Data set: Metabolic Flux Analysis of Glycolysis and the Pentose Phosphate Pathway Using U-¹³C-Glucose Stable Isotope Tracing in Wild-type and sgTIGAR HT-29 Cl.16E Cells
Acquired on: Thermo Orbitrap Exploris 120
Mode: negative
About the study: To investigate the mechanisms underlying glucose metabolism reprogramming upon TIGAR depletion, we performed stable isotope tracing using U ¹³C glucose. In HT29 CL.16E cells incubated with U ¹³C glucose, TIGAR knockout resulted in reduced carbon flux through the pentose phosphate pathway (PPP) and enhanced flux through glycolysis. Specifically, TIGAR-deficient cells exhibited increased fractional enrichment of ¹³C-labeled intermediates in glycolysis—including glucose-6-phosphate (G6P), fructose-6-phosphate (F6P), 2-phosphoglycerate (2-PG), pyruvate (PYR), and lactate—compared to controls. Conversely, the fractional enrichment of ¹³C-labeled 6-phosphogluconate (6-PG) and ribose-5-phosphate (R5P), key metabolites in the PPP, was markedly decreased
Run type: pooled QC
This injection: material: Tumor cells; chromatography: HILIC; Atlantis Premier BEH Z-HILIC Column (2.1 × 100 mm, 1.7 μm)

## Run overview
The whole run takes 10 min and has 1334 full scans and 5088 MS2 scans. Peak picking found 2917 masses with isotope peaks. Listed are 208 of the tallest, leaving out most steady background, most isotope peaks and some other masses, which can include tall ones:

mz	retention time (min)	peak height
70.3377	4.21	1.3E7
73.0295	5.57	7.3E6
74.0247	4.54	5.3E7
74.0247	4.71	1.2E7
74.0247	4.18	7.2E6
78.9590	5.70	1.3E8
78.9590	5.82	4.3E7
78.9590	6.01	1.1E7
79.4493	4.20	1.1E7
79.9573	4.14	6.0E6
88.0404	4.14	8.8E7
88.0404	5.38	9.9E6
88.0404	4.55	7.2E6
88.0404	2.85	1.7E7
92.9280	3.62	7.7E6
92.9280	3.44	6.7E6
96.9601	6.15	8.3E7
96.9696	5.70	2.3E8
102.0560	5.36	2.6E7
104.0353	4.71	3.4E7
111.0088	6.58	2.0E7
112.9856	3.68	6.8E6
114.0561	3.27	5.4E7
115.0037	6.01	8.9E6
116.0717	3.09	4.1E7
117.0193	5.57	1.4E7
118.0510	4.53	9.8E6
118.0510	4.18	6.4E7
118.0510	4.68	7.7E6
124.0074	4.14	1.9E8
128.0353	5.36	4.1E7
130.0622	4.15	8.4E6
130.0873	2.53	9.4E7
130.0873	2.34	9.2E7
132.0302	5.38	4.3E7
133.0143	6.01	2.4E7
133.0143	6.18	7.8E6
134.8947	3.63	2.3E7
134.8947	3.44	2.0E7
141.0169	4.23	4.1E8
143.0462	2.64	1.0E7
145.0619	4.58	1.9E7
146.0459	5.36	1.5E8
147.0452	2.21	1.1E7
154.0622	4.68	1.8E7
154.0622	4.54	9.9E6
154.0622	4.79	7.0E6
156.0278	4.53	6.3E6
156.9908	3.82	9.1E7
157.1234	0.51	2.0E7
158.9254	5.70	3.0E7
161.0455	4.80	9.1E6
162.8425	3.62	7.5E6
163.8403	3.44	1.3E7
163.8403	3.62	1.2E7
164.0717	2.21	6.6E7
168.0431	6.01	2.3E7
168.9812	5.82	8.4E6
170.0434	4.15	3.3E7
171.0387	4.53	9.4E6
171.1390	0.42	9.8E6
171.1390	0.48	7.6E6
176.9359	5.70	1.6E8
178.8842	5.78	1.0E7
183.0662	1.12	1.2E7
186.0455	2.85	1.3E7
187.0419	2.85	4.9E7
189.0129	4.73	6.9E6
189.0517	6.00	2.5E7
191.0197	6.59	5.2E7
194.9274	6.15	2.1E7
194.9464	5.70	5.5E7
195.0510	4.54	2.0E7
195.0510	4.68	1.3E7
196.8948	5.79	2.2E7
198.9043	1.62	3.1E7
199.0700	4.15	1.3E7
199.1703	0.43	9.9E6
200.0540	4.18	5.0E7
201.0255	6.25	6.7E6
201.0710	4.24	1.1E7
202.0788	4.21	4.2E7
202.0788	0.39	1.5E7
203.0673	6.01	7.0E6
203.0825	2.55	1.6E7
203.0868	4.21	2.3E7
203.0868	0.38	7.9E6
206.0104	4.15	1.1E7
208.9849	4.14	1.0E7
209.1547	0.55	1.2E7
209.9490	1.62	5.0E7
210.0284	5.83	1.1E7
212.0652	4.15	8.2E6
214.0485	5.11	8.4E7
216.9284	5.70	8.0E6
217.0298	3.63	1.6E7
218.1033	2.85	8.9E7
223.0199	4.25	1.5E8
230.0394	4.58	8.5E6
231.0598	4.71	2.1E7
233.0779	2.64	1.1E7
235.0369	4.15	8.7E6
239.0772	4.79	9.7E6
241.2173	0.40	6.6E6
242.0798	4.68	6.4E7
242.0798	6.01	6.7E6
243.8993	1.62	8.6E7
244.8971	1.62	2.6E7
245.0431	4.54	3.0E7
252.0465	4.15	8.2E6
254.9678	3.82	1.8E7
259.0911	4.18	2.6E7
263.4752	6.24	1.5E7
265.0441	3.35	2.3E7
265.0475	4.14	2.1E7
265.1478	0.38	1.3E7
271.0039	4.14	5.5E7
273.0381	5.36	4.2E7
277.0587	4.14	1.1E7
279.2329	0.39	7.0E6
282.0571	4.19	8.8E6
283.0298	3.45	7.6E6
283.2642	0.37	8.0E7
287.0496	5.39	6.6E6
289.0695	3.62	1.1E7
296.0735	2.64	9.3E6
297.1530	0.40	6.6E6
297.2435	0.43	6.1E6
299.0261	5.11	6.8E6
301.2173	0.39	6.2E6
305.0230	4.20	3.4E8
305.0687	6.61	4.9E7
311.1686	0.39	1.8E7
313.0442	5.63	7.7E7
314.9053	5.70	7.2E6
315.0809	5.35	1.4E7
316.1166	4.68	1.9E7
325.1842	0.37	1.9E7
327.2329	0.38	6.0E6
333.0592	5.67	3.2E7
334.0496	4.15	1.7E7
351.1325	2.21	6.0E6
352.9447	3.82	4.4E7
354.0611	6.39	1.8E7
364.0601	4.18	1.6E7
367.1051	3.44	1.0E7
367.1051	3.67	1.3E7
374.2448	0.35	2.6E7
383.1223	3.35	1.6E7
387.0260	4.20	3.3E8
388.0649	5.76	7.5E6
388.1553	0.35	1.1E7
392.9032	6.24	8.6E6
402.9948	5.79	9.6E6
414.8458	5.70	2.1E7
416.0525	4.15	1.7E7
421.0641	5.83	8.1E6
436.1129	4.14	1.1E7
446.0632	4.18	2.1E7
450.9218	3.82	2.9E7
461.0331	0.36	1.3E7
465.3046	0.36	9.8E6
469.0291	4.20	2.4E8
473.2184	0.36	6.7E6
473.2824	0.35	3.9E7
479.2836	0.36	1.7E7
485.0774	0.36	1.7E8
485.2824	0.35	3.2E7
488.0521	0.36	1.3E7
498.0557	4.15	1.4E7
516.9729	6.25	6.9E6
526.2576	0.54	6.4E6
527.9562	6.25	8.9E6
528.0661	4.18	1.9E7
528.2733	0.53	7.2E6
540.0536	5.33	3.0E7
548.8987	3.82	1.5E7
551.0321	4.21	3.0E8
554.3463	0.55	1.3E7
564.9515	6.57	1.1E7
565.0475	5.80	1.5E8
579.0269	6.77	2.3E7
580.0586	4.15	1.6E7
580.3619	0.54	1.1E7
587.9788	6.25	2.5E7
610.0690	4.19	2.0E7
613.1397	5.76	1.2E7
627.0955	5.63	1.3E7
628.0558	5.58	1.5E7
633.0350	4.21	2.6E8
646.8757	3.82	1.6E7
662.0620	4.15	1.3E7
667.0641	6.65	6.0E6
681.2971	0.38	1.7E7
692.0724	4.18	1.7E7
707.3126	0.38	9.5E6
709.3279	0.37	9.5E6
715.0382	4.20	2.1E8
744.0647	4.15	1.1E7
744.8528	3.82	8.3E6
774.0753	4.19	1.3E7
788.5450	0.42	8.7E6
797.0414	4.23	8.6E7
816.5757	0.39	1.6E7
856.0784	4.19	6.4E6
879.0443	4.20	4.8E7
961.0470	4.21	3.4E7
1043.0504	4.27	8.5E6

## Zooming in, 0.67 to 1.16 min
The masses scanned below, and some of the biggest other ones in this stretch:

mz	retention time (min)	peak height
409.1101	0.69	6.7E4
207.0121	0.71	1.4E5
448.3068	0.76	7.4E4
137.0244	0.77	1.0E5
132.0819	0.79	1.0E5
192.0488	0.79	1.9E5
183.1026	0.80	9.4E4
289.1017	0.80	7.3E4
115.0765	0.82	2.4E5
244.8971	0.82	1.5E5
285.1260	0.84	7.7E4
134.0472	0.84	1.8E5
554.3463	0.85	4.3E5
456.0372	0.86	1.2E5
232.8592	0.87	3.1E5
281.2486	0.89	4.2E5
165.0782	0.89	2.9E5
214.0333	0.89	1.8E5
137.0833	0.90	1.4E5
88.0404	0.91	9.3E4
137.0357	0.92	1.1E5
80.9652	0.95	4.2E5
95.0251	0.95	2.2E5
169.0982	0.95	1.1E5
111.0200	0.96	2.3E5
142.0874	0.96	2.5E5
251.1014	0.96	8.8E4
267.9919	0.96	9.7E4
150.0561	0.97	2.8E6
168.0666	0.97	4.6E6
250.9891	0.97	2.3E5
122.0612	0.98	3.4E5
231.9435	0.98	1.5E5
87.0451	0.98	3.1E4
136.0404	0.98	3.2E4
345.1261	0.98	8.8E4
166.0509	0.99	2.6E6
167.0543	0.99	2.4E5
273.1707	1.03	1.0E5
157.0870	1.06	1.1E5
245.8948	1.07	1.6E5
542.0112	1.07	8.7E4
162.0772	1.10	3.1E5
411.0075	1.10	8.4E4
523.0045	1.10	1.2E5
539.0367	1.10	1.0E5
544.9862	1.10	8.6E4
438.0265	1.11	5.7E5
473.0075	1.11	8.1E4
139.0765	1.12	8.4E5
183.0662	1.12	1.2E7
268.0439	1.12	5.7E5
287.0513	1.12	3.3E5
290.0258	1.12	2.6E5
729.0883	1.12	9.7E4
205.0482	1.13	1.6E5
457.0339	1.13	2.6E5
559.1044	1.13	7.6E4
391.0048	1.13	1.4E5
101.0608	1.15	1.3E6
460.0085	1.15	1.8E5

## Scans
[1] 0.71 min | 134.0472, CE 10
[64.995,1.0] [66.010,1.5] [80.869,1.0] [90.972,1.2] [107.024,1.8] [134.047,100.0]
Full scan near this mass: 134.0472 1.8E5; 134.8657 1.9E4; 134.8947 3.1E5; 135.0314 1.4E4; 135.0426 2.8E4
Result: Composition C5H4N5-; not identified further. Confidence 1.00.

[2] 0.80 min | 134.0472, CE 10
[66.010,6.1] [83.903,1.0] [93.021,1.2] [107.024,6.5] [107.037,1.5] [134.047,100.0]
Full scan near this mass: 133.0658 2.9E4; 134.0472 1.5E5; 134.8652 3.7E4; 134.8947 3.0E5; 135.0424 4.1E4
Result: Composition C5H4N5-; not identified further. Confidence 1.00.
Peaks: 134.047 precursor; 107.037 C4H3N4- loss of HCN

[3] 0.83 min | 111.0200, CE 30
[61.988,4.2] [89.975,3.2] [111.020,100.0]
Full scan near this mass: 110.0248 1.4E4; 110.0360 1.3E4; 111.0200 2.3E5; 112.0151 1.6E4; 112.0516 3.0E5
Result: Tentative composition C4H3N2O2-. This ion alone may not settle the call.

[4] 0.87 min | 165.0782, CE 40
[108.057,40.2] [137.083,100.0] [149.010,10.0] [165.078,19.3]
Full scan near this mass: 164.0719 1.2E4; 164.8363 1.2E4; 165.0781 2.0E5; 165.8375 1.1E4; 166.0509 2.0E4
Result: [M-H]- of C7H10N4O; best candidate, uncertain: 4-amino-5-formamidomethyl-2-methylpyrimidine, Cc1ncc(CNC=O)c(N)n1. Confidence 0.51.
Structure candidates for C7H10N4O [M-H]-, most likely first: 4-amino-5-formamidomethyl-2-methylpyrimidine, Cc1ncc(CNC=O)c(N)n1: 0.51; other: 0.49
Peaks: 165.078 precursor; 137.083 C6H9N4- loss of CO; 108.057 C5H6N3- loss of C2H3NO

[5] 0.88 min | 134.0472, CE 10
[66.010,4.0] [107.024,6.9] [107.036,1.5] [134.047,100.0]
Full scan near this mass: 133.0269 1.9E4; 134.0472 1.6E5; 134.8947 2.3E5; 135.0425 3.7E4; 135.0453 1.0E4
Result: Composition C5H4N5-; not identified further. Confidence 1.00.
Peaks: 134.047 precursor; 107.036 C4H3N4- loss of HCN

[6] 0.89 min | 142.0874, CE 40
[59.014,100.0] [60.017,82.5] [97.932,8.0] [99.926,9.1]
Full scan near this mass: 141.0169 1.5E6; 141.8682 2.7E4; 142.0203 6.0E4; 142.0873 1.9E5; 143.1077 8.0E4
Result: Ion C7H12NO2-, likely [M-H]- of C7H13NO2; structure open. Confidence 0.93.
Peaks: 59.014 C2H3O2- loss of C5H9N

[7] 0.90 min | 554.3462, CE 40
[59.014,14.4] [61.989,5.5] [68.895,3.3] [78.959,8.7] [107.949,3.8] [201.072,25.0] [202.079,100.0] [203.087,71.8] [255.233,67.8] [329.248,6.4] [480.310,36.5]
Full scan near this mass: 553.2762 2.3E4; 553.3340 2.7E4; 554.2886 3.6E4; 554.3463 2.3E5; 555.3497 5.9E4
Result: Composition C26H53NO9P-; not identified further. Confidence 1.00. Class: Glycerophospholipids.
Peaks: 480.310 C23H47NO7P- loss of C3H6O2; 255.233 C16H31O2-; 78.959 O3P-; 59.014 C2H3O2-

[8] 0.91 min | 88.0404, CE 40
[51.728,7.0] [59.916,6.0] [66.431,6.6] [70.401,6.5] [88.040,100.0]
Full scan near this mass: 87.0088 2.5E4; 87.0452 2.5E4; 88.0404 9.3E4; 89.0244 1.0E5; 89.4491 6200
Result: Tentative composition C3H6NO2-. A better scan would help confirm this.

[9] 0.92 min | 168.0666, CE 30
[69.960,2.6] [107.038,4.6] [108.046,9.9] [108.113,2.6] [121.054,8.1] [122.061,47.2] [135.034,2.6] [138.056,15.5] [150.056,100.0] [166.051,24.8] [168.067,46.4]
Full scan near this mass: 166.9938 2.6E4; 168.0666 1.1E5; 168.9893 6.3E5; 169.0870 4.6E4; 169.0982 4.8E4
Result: C8H11NO3, seen as [M-H]-. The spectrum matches pyridoxine, Cc1ncc(CO)c(CO)c1O (MSI level 2). Class: Pyridines and derivatives.
Peaks: 168.067 precursor; 150.056 C8H8NO2- loss of H2O; 138.056 C7H8NO2- loss of CH2O; 122.061 C7H8NO- loss of CH2O2; 108.046 C6H6NO- loss of C2H4O2

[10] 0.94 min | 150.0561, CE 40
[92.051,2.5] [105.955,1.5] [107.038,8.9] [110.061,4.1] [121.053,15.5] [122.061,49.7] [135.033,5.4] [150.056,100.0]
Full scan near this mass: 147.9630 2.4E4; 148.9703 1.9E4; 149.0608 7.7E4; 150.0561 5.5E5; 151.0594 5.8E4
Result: Appears at about the same time as scan 9, and together they fit one molecule, C8H11NO3, as [M-H]- there and [M-H-H2O]- here. So this ion is probably C8H8NO2-.
Peaks: 150.056 precursor; 135.033 C7H5NO2-•; 122.061 C7H8NO- loss of CO; 121.053 C7H7NO-•; 107.038 C6H5NO-•; 92.051 C6H6N- loss of C2H2O2

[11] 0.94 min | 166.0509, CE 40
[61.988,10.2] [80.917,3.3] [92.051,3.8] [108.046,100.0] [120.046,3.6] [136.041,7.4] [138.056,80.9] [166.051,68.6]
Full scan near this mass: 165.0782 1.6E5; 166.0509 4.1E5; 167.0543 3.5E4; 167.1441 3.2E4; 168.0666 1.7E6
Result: Pyridoxal, C8H9NO3, [M-H]-, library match (level 2). SMILES Cc1ncc(CO)c(C=O)c1O.
Peaks: 166.051 precursor; 138.056 C7H8NO2- loss of CO; 136.041 C7H6NO2- loss of CH2O; 120.046 C7H6NO- loss of CH2O2; 108.046 C6H6NO- loss of C2H2O2; 92.051 C6H6N- loss of C2H2O3

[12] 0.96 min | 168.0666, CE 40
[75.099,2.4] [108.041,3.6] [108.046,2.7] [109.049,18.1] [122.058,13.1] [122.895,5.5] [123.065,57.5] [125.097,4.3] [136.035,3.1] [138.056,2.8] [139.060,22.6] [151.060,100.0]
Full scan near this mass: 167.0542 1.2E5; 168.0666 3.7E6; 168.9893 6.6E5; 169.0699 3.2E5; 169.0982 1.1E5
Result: Tentative composition C8H10NO3-. Much of the strong signal is not assigned to this ion.

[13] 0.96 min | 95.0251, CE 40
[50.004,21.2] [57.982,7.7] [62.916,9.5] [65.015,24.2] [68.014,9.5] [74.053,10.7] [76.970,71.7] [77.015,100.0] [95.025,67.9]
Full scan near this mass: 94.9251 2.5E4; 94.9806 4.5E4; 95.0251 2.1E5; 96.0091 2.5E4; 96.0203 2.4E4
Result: Ion C4H3N2O-, likely [M-H]- of C4H4N2O; structure open. Confidence 0.93.
Structure candidates for C4H4N2O [M-H]-, most likely first: 2-(hydroxymethyl)propanedinitrile, N#CC(C#N)CO: 0.12; Pyrimidone, Oc1ncccn1: 0.03; other: 0.85
Peaks: 95.025 precursor; 77.015 C4HN2- loss of H2O; 68.014 C3H2NO- loss of HCN; 65.015 C3HN2- loss of CH2O; 50.004 C3N- loss of CH3NO

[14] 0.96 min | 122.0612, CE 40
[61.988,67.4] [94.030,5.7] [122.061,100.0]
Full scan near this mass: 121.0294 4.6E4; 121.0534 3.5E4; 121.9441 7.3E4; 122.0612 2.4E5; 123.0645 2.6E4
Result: Elutes with scan 9, whose fragments include this mass, so it may be a piece formed before the scan. Without that clue: Tentative composition C7H8NO-. This ion alone may not settle the call.

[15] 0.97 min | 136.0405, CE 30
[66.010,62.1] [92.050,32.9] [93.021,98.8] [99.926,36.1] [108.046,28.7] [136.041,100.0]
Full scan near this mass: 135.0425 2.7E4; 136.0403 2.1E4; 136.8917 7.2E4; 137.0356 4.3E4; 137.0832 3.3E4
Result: Ion C7H6NO2-, likely [M-H]- of C7H7NO2; structure open. The spectrum may be mixed.

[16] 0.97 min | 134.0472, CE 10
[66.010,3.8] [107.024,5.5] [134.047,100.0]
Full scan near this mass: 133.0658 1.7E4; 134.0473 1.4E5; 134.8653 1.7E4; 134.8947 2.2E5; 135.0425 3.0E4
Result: Composition C5H4N5-; not identified further. Confidence 1.00.

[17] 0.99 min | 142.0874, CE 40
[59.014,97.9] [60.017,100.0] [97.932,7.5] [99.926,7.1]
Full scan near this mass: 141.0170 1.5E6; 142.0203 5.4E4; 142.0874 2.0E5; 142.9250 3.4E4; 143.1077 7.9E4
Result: Ion C7H12NO2-, likely [M-H]- of C7H13NO2; structure open.

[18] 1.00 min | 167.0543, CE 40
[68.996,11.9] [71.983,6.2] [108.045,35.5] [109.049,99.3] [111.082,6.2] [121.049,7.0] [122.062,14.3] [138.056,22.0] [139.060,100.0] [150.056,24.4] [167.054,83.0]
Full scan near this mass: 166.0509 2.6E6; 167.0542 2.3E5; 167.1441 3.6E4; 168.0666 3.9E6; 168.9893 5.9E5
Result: Composition C8H8NO3-; not identified further. What was isolated is the M+1 isotope of that ion.

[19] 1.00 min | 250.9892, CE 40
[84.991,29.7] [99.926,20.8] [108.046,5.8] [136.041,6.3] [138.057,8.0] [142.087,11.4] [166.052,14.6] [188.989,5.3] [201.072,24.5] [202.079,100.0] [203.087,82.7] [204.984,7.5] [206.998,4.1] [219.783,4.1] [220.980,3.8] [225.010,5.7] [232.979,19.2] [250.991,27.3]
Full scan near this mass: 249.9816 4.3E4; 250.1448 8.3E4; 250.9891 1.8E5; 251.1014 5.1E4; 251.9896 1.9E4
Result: Precursor loses H2O to 232.979.

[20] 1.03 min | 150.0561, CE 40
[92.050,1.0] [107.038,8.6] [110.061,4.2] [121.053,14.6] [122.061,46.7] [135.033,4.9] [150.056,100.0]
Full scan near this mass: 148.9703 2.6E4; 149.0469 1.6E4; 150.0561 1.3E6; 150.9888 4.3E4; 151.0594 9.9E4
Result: Appears at about the same time as scan 9, and together they fit one molecule, C8H11NO3, as [M-H]- there and [M-H-H2O]- here. The ion is then C8H8NO2-.
Peaks: 150.056 precursor; 135.033 C7H5NO2-•; 122.061 C7H8NO- loss of CO; 121.053 C7H7NO-•; 107.038 C6H5NO-•

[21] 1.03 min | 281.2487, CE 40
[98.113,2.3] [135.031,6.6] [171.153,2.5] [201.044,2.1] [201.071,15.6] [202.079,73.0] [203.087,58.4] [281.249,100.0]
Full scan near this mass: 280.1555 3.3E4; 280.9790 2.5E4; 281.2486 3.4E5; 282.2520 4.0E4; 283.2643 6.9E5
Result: Composition C18H33O2-; not identified further. Much of the strong signal is not assigned to this ion.

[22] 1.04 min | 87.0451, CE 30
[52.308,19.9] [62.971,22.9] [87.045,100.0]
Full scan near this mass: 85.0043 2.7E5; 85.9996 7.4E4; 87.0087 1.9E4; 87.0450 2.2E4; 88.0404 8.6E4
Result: Tentative composition C4H7O2-. May be an in-source fragment. The spectrum may be mixed.

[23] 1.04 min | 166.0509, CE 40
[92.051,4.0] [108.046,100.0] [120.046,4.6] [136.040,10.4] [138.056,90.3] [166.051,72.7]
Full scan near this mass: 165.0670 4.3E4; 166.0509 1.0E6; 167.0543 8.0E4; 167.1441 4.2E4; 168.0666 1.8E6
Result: Putatively Pyridoxal (C8H9NO3, [M-H]-): Cc1ncc(CO)c(C=O)c1O Stereochemistry is not determined. (Pyridines and derivatives).
Peaks: 166.051 precursor; 138.056 C7H8NO2- loss of CO; 136.040 C7H6NO2- loss of CH2O; 120.046 C7H6NO- loss of CH2O2; 108.046 C6H6NO- loss of C2H2O2; 92.051 C6H6N- loss of C2H2O3

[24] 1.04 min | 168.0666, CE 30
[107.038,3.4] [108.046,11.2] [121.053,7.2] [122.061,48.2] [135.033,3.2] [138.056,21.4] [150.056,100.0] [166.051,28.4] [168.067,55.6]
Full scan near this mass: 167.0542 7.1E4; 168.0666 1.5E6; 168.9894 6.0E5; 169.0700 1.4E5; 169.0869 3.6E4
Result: [M-H]- of pyridoxine (C8H11NO3); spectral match. Cc1ncc(CO)c(CO)c1O. (Pyridines and derivatives).
Peaks: 168.067 precursor; 150.056 C8H8NO2- loss of H2O; 138.056 C7H8NO2- loss of CH2O; 122.061 C7H8NO- loss of CH2O2; 108.046 C6H6NO- loss of C2H4O2

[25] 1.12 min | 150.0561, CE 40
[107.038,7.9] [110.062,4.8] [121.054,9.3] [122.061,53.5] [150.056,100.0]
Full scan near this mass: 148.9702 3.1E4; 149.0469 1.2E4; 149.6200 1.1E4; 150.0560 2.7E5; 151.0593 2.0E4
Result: Comes out with scan 9, and the two masses fit one molecule, C8H11NO3, as [M-H]- there and [M-H-H2O]- here. So this ion is probably C8H8NO2-.
Peaks: 150.056 precursor; 122.061 C7H8NO- loss of CO; 121.054 C7H7NO-•; 107.038 C6H5NO-•

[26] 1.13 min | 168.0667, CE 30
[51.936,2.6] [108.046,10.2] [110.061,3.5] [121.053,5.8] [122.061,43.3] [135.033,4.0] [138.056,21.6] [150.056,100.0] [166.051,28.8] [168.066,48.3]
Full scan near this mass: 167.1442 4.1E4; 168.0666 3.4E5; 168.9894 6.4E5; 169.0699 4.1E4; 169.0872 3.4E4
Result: [M-H]-, C8H11NO3, Cc1ncc(CO)c(CO)c1O, pyridoxine [level 2].
Peaks: 168.066 precursor; 150.056 C8H8NO2- loss of H2O; 138.056 C7H8NO2- loss of CH2O; 122.061 C7H8NO- loss of CH2O2; 110.061 C6H8NO- loss of C2H2O2; 108.046 C6H6NO- loss of C2H4O2

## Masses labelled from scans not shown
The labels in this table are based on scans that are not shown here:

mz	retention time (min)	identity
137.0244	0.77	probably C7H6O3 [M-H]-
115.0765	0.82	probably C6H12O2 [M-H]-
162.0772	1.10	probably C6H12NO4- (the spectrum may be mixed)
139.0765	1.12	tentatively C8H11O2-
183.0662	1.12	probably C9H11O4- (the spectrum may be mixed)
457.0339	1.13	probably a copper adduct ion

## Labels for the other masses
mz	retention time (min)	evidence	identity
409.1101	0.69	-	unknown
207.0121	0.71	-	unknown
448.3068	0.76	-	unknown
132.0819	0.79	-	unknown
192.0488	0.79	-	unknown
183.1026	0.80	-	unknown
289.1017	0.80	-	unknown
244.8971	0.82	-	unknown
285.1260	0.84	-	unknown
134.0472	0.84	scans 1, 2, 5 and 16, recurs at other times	C5H4N5- (perhaps background, or a peak's tail)
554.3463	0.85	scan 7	C26H53NO9P-
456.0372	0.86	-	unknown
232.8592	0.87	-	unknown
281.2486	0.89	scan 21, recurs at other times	probably C18H33O2- (the spectrum may be mixed) (perhaps background, or a peak's tail)
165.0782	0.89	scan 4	tentatively 4-amino-5-formamidomethyl-2-methylpyrimidine, C7H10N4O [M-H]-
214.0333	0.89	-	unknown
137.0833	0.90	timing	probably an in-source fragment of the molecule that gives 165.0782 (tentatively 4-amino-5-formamidomethyl-2-methylpyrimidine)
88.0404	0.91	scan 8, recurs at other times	tentatively C3H6NO2- (perhaps background, or a peak's tail)
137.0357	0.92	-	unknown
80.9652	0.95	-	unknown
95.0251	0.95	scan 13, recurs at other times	probably C4H4N2O [M-H]- (perhaps background, or a peak's tail)
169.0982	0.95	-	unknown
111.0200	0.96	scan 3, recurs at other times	tentatively C4H3N2O2- (perhaps background, or a peak's tail)
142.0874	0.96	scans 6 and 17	probably C7H13NO2 [M-H]-
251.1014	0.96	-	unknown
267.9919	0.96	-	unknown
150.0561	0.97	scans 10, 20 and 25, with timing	probably [M-H-H2O]- of the molecule that gives 168.0666 (putatively pyridoxine)
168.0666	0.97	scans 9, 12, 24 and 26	putatively pyridoxine, C8H11NO3 [M-H]-
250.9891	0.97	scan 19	unknown
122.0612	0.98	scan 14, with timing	C7H8NO-, probably an in-source fragment of the molecule that gives 168.0666 (putatively pyridoxine)
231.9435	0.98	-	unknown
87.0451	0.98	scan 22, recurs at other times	tentatively C4H7O2- (the spectrum may be mixed) (perhaps background, or a peak's tail)
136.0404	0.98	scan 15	probably C7H7NO2 [M-H]- (the spectrum may be mixed)
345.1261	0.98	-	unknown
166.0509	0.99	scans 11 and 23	putatively Pyridoxal, C8H9NO3 [M-H]-
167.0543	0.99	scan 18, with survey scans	probably an isotope peak of 166.0509
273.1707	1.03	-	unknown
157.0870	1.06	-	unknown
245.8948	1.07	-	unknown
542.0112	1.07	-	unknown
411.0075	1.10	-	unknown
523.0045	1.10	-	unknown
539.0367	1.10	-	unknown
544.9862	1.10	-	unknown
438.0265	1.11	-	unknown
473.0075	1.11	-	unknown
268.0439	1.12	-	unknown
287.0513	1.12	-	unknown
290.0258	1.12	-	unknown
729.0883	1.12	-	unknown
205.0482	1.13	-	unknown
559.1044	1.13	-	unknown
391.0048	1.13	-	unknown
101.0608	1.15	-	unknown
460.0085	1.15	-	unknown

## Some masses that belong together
- At 0.89 min, 2 masses probably come from one molecule, tentatively 4-amino-5-formamidomethyl-2-methylpyrimidine (C7H10N4O): 165.0782 [M-H]- and 137.0833 fragment.
- At 0.97 min, 3 masses probably come from one molecule, putatively pyridoxine (C8H11NO3): 168.0666 [M-H]-, 150.0561 [M-H-H2O]- and 122.0612 fragment.